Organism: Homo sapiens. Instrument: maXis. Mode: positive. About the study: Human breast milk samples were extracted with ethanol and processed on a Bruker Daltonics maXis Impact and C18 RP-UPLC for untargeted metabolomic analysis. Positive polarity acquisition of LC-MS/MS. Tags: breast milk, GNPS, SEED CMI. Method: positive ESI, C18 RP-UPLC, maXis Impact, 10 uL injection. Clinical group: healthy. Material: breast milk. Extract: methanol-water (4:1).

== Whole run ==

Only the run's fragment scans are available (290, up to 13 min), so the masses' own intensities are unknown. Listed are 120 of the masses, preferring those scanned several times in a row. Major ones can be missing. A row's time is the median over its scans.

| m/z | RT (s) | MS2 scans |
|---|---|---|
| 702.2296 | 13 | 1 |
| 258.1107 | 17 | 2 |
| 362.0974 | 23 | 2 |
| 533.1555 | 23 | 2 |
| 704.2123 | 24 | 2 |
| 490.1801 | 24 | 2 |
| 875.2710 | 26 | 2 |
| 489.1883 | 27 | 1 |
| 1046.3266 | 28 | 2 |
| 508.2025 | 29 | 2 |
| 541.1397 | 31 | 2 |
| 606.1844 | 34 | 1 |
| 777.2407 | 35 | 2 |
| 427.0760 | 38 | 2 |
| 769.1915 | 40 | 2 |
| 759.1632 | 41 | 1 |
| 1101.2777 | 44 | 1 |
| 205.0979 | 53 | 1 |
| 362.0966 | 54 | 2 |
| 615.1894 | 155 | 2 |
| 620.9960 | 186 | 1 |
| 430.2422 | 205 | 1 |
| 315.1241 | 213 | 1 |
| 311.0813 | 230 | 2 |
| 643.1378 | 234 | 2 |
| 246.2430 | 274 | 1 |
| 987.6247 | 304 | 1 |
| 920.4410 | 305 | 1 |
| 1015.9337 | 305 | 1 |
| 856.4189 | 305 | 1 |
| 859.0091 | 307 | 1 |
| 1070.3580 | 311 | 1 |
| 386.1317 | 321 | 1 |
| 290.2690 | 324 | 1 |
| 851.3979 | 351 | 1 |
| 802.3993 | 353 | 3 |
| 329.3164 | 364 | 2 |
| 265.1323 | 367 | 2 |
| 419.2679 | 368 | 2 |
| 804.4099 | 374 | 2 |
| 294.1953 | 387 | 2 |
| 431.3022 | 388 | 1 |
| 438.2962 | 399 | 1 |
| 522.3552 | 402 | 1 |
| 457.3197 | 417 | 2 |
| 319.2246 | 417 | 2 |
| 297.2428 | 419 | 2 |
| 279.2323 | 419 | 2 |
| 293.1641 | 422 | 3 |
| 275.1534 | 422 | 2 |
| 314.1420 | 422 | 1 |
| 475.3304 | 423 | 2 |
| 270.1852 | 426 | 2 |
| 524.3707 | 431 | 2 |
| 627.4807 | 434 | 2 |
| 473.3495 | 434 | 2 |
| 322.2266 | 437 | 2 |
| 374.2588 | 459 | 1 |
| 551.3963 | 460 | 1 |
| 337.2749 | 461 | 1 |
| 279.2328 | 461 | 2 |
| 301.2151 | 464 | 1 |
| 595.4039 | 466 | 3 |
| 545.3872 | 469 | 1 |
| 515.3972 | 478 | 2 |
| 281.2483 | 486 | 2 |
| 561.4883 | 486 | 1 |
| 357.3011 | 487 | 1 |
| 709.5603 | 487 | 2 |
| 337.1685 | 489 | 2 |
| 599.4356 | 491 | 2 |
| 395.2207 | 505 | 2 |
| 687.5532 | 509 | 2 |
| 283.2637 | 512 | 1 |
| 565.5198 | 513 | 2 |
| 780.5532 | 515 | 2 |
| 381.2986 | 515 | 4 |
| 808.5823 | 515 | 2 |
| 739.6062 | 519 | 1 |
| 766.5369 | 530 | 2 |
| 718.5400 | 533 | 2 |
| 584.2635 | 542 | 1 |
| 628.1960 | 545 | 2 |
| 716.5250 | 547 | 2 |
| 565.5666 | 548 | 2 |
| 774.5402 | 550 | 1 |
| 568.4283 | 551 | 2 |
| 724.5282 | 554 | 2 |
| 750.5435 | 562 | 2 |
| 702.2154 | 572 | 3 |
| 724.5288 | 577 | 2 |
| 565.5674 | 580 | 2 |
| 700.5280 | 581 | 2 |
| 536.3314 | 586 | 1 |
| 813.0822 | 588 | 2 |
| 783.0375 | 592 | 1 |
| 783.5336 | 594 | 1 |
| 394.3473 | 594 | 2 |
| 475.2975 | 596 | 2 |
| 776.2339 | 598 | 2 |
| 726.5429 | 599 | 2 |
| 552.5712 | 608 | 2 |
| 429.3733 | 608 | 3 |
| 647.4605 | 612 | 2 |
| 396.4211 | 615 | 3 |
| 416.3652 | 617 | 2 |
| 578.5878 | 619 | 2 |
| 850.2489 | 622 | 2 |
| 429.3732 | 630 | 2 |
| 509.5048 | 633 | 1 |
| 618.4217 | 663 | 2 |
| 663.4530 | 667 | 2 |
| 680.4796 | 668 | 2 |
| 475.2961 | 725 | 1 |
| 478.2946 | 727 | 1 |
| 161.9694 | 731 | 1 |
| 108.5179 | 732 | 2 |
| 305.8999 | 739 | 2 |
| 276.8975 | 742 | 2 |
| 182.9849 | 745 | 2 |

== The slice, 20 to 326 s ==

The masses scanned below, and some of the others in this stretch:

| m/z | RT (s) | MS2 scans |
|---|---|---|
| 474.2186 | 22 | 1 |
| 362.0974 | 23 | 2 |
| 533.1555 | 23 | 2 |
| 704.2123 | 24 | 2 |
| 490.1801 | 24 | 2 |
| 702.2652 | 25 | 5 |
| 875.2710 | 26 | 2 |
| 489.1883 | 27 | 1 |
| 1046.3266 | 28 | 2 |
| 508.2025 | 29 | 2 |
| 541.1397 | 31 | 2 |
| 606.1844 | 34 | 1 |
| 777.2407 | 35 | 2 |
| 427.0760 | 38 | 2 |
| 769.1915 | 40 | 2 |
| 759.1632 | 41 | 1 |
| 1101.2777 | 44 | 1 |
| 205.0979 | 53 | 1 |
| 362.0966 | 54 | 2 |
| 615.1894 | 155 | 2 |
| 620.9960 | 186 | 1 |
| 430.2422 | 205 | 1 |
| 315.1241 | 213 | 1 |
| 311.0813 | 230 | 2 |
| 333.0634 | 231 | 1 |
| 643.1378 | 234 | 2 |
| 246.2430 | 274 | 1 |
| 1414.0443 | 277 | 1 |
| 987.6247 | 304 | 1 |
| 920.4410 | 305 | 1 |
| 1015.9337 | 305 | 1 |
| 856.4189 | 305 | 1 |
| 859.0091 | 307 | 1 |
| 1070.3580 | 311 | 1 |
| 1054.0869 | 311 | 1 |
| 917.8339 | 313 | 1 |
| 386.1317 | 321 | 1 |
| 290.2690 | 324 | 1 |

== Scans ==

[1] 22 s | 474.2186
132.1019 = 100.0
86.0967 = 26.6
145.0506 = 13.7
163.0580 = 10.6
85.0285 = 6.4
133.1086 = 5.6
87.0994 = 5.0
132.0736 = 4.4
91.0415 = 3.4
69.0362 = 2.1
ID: Tentative composition C18H36NO13+. This ion alone may not settle the call. Confidence 0.53.
Fragment ions: 85.0285: C4H5O2+; 86.0967: C5H12N+; 132.1019: C6H14NO2+; 145.0506: C6H9O4+

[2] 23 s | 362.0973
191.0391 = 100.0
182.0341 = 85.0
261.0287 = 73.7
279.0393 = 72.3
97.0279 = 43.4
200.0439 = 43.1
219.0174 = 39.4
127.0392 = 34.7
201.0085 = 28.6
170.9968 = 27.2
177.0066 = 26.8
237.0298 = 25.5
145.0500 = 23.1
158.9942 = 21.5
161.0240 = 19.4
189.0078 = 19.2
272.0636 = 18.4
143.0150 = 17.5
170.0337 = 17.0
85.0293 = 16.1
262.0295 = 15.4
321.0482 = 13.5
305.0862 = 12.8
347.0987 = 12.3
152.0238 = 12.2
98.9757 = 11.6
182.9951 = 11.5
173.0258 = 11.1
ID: Losses from the precursor: C6H10O5 to 200.0439, C6H12O6 to 182.0341. Fragments with one fitting formula: 85.0293 C4H5O2+.

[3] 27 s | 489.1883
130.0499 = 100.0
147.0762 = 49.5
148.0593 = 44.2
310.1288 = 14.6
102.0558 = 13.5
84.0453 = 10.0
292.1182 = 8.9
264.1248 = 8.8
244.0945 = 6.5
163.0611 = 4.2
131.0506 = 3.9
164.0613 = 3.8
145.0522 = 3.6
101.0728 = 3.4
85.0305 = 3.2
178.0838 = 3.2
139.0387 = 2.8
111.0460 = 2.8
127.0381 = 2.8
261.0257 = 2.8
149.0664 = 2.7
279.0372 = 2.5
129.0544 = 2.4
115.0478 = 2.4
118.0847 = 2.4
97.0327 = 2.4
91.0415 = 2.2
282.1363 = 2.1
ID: Fragments with one fitting formula: 147.0762 C5H11N2O3+, 130.0499 C5H8NO3+, 102.0558 C4H8NO2+, 84.0453 C4H6NO+.

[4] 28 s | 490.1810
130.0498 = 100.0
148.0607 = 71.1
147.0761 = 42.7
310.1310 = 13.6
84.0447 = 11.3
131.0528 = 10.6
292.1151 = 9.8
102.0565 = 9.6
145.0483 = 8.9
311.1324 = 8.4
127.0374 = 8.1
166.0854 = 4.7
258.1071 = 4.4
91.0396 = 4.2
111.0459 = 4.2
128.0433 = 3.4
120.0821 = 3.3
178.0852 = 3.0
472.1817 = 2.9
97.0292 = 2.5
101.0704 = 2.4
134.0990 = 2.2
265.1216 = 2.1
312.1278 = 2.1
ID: Reads as magnesium adduct ion (MgC17H30N4O11+). Confidence 0.56.

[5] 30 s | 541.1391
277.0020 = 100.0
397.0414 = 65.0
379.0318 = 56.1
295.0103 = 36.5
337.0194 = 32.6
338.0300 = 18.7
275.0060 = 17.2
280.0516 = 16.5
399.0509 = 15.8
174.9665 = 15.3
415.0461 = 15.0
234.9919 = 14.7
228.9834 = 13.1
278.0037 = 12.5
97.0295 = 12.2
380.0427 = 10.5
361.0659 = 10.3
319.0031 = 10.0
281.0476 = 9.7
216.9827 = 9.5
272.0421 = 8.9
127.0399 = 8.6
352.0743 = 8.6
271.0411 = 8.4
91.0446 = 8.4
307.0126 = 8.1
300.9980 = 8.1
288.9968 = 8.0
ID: Fragments with one fitting formula: 127.0399 C6H7O3+, 97.0295 C5H5O2+.

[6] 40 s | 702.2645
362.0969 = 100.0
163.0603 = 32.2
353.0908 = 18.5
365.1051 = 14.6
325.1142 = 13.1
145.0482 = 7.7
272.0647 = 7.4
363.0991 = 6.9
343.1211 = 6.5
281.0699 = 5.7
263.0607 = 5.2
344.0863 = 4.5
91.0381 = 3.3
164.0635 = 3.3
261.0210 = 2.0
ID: Not annotated.

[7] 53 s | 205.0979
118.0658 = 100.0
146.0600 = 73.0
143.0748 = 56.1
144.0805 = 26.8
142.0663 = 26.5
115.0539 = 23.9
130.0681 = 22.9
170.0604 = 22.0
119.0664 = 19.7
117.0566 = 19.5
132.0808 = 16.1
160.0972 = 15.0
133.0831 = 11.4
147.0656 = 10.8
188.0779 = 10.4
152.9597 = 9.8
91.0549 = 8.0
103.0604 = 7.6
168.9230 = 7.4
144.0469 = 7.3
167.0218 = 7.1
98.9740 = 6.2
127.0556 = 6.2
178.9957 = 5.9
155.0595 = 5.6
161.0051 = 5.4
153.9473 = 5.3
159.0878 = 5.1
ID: Ion C11H13N2O2+, likely [M+H]+ of C11H12N2O2; structure open. A better scan would help confirm this. Confidence 0.92.
Fragment ions: 91.0549: C7H7+; 115.0539: C9H7+ (C2H6N2O2 lost); 118.0658: C8H8N+ (C3H5NO2 lost); 127.0556: C10H7+ (CH6N2O2 lost); 132.0808: C9H10N+ (C2H3NO2 lost); 142.0663: C10H8N+ (CH5NO2 lost); 146.0600: C9H8NO+ (C2H5NO lost); 170.0604: C11H8NO+ (H2O + NH3 lost)

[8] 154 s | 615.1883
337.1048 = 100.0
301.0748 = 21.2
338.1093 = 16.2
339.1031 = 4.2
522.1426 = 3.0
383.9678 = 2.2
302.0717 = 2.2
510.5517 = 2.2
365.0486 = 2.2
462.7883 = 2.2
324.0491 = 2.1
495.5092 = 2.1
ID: Tentative formulas, best first: C22H35N2O18+, score 0.10.

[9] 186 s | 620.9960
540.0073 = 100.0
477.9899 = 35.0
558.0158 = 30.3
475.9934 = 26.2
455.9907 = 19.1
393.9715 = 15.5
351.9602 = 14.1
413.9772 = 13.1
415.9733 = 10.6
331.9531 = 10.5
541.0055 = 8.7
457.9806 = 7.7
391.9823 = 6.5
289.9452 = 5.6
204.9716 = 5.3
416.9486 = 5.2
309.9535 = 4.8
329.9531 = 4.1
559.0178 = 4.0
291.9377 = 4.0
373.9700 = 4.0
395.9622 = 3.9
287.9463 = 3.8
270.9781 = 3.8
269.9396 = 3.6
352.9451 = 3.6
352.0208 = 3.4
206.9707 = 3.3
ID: Likely inorganic or metal-containing ion. Confidence 0.80.

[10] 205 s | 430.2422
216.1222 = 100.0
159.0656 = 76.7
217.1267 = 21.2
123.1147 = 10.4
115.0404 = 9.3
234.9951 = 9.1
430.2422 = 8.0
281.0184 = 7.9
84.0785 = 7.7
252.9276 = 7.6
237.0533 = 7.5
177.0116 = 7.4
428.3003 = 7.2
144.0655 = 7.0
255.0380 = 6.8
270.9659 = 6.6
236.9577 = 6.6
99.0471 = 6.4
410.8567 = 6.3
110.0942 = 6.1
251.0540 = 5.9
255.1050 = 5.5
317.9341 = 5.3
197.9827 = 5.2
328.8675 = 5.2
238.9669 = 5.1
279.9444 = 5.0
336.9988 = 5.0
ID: Tentative composition C21H36NO8+. A better scan would help confirm this.

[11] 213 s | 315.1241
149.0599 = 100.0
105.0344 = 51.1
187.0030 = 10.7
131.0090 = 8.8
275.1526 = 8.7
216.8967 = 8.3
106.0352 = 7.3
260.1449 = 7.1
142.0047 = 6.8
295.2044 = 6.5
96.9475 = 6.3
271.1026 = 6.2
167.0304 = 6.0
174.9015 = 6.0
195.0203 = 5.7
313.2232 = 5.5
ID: Likely Diethylene glycol dibenzoate, O=C(OCCOCCOC(=O)c1ccccc1)c1ccccc1 or a close isomer (C18H18O5, [M+H]+). Confidence 0.84.
Fragment ions: 105.0344: C7H5O+; 149.0599: C9H9O2+
Ranked candidates for C18H18O5 [M+H]+: 0.42 Diethylene glycol dibenzoate, O=C(OCCOCCOC(=O)c1ccccc1)c1ccccc1; 0.58 other

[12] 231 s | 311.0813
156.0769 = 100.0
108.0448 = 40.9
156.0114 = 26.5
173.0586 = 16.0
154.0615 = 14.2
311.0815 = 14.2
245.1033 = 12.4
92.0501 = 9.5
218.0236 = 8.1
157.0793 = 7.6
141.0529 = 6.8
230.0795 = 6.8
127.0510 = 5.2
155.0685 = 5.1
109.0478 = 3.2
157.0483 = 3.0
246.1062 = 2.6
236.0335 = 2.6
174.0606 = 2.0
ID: Likely Sulfadimethoxine, COc1cc(NS(=O)(=O)c2ccc(N)cc2)nc(OC)n1 (C12H14N4O4S, [M+H]+). Confidence 0.78. Class: Benzene and substituted derivatives.
Fragment ions: 92.0501: C6H6N+ (*c1ccc(N)cc1); 108.0448: C6H6NO+; 127.0510: C5H7N2O2+; 154.0615: C6H8N3O2+ (*Nc1cc(OC)nc(OC)n1); 156.0114: C6H6NO2S+ (*S(=O)(=O)c1ccc(N)cc1); 156.0769: C6H10N3O2+ (*Nc1cc(OC)nc(OC)n1); 173.0586: C9H7N3O+•; 218.0236: C6H8N3O4S+ (*S(=O)(=O)Nc1cc(OC)nc(OC)n1); 245.1033: C12H13N4O2+ (H2O2S lost); 311.0815: precursor
Ranked candidates for C12H14N4O4S [M+H]+: 0.78 Sulfadimethoxine, COc1cc(NS(=O)(=O)c2ccc(N)cc2)nc(OC)n1; 0.09 sulphamoprine, COc1cc(OC)nc(NS(=O)(=O)c2ccc(N)cc2)n1; 0.05 Sulfadoxine, COc1ncnc(NS(=O)(=O)c2ccc(N)cc2)c1OC; 0.08 other

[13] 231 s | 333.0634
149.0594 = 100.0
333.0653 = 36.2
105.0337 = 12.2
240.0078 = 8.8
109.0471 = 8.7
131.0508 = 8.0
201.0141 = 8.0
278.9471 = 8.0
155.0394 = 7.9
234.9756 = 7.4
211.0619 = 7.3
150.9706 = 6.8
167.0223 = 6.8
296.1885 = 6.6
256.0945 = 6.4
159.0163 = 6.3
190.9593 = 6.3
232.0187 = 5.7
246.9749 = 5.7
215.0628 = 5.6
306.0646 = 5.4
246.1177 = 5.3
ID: Elutes with scan 12, and the two masses fit one molecule, C12H14N4O4S, as [M+H]+ there and [M+Na]+ here. Likely Sulfadimethoxine, COc1cc(NS(=O)(=O)c2ccc(N)cc2)nc(OC)n1 or a close isomer (C12H14N4O4S, [M+Na]+). This ion alone may not settle the call. Confidence 0.72.
Fragment ions: 105.0337: C7H5O+; 149.0594: C9H9O2+; 155.0394: C5H7N4S+; 211.0619: C11H7N4O+; 215.0628: C10H12N2NaS+; 232.0187: C10H6N3O2S+; 240.0078: C8H6N3O4S+ (C4H8NNa lost); 333.0653: precursor

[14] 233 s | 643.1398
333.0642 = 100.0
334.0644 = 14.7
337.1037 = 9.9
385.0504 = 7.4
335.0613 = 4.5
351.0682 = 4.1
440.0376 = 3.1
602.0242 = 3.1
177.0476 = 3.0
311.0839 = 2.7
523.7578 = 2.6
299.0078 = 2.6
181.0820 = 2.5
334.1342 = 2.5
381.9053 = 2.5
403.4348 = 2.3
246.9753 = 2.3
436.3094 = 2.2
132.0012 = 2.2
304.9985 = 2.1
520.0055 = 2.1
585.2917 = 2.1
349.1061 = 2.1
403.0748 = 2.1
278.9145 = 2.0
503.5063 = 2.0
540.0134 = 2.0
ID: Elutes with scan 12, and together they fit one molecule, C12H14N4O4S, as [M+H]+ there and [2M+Na]+ here. So this ion is probably C24H28N8NaO8S2+.

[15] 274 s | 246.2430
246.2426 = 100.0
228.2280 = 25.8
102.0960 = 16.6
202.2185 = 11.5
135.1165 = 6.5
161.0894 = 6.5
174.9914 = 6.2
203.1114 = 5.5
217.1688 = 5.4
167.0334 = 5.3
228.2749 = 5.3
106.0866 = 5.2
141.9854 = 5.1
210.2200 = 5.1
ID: Tentative composition C14H32NO2+.

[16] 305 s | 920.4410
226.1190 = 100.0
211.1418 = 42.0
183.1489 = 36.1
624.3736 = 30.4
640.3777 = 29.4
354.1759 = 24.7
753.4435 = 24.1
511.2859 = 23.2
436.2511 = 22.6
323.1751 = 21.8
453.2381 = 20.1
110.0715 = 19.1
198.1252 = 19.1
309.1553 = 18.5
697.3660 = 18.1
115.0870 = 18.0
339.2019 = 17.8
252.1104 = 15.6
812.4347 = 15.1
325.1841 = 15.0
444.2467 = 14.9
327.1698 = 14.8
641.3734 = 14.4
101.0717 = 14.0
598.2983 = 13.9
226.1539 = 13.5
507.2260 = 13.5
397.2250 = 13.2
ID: Fragments with one fitting formula: 115.0870 C5H11N2O+, 110.0715 C5H8N3+, 101.0717 C4H9N2O+.

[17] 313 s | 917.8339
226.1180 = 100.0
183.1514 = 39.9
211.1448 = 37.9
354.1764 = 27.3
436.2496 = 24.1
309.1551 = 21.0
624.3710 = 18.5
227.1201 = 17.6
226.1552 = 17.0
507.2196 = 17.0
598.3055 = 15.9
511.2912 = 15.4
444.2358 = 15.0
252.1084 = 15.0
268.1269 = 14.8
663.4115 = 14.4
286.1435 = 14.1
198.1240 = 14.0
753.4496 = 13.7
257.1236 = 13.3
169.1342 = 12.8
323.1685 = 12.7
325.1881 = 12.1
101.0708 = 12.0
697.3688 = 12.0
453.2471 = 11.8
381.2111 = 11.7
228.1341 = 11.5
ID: Fragments with one fitting formula: 169.1342 C9H17N2O+, 101.0708 C4H9N2O+.

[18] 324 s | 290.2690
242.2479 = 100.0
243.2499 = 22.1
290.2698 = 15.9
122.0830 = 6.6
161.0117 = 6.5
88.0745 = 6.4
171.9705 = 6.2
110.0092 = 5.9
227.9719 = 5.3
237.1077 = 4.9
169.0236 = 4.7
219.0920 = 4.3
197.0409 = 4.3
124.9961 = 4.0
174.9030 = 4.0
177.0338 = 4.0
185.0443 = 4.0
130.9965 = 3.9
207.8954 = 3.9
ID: Tentative composition C16H36NO3+. A better scan would help confirm this. Confidence 0.88.
Fragment ions: 242.2479: C15H32NO+ (CH4O2 lost); 290.2698: precursor

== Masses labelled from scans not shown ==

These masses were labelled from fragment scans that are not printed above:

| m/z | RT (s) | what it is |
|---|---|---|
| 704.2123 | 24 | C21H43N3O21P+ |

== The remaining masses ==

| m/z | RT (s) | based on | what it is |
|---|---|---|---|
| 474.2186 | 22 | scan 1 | tentatively C18H36NO13+ |
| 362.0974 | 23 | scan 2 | not assigned |
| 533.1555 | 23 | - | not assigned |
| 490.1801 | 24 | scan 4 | probably a magnesium adduct ion |
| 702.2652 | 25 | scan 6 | not assigned |
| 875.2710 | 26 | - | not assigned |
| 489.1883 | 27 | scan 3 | not assigned |
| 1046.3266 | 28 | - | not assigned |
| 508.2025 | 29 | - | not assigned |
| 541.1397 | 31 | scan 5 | not assigned |
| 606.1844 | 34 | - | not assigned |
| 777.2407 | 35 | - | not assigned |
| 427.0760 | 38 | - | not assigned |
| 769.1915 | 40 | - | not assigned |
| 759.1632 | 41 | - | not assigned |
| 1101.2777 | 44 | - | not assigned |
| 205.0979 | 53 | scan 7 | probably C11H12N2O2 [M+H]+ |
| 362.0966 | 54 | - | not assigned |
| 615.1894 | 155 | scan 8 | not assigned |
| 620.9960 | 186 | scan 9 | probably an inorganic or metal-containing ion |
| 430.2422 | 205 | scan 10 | tentatively C21H36NO8+ |
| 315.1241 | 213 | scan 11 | likely Diethylene glycol dibenzoate or an isomer, C18H18O5 [M+H]+, usually a lab contaminant |
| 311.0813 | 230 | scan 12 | likely Sulfadimethoxine, C12H14N4O4S [M+H]+, often an added standard |
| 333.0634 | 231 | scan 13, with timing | probably [M+Na]+ of the molecule that gives 311.0813 (likely Sulfadimethoxine), often an added standard |
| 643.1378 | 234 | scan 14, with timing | probably [2M+Na]+ of the molecule that gives 311.0813 (likely Sulfadimethoxine), often an added standard |
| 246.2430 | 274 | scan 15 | tentatively C14H32NO2+ |
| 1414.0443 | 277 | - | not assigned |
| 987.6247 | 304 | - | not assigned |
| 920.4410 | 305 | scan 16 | not assigned |
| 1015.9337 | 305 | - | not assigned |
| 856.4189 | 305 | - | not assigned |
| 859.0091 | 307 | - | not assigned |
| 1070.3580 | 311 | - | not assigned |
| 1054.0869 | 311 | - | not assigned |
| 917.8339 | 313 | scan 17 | not assigned |
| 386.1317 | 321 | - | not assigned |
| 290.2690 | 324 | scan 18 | tentatively C16H36NO3+ |

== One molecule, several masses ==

- At 230 s, 3 masses probably come from one molecule, likely Sulfadimethoxine (C12H14N4O4S), often an added standard: 311.0813 [M+H]+, 333.0634 [M+Na]+ and 643.1378 [2M+Na]+.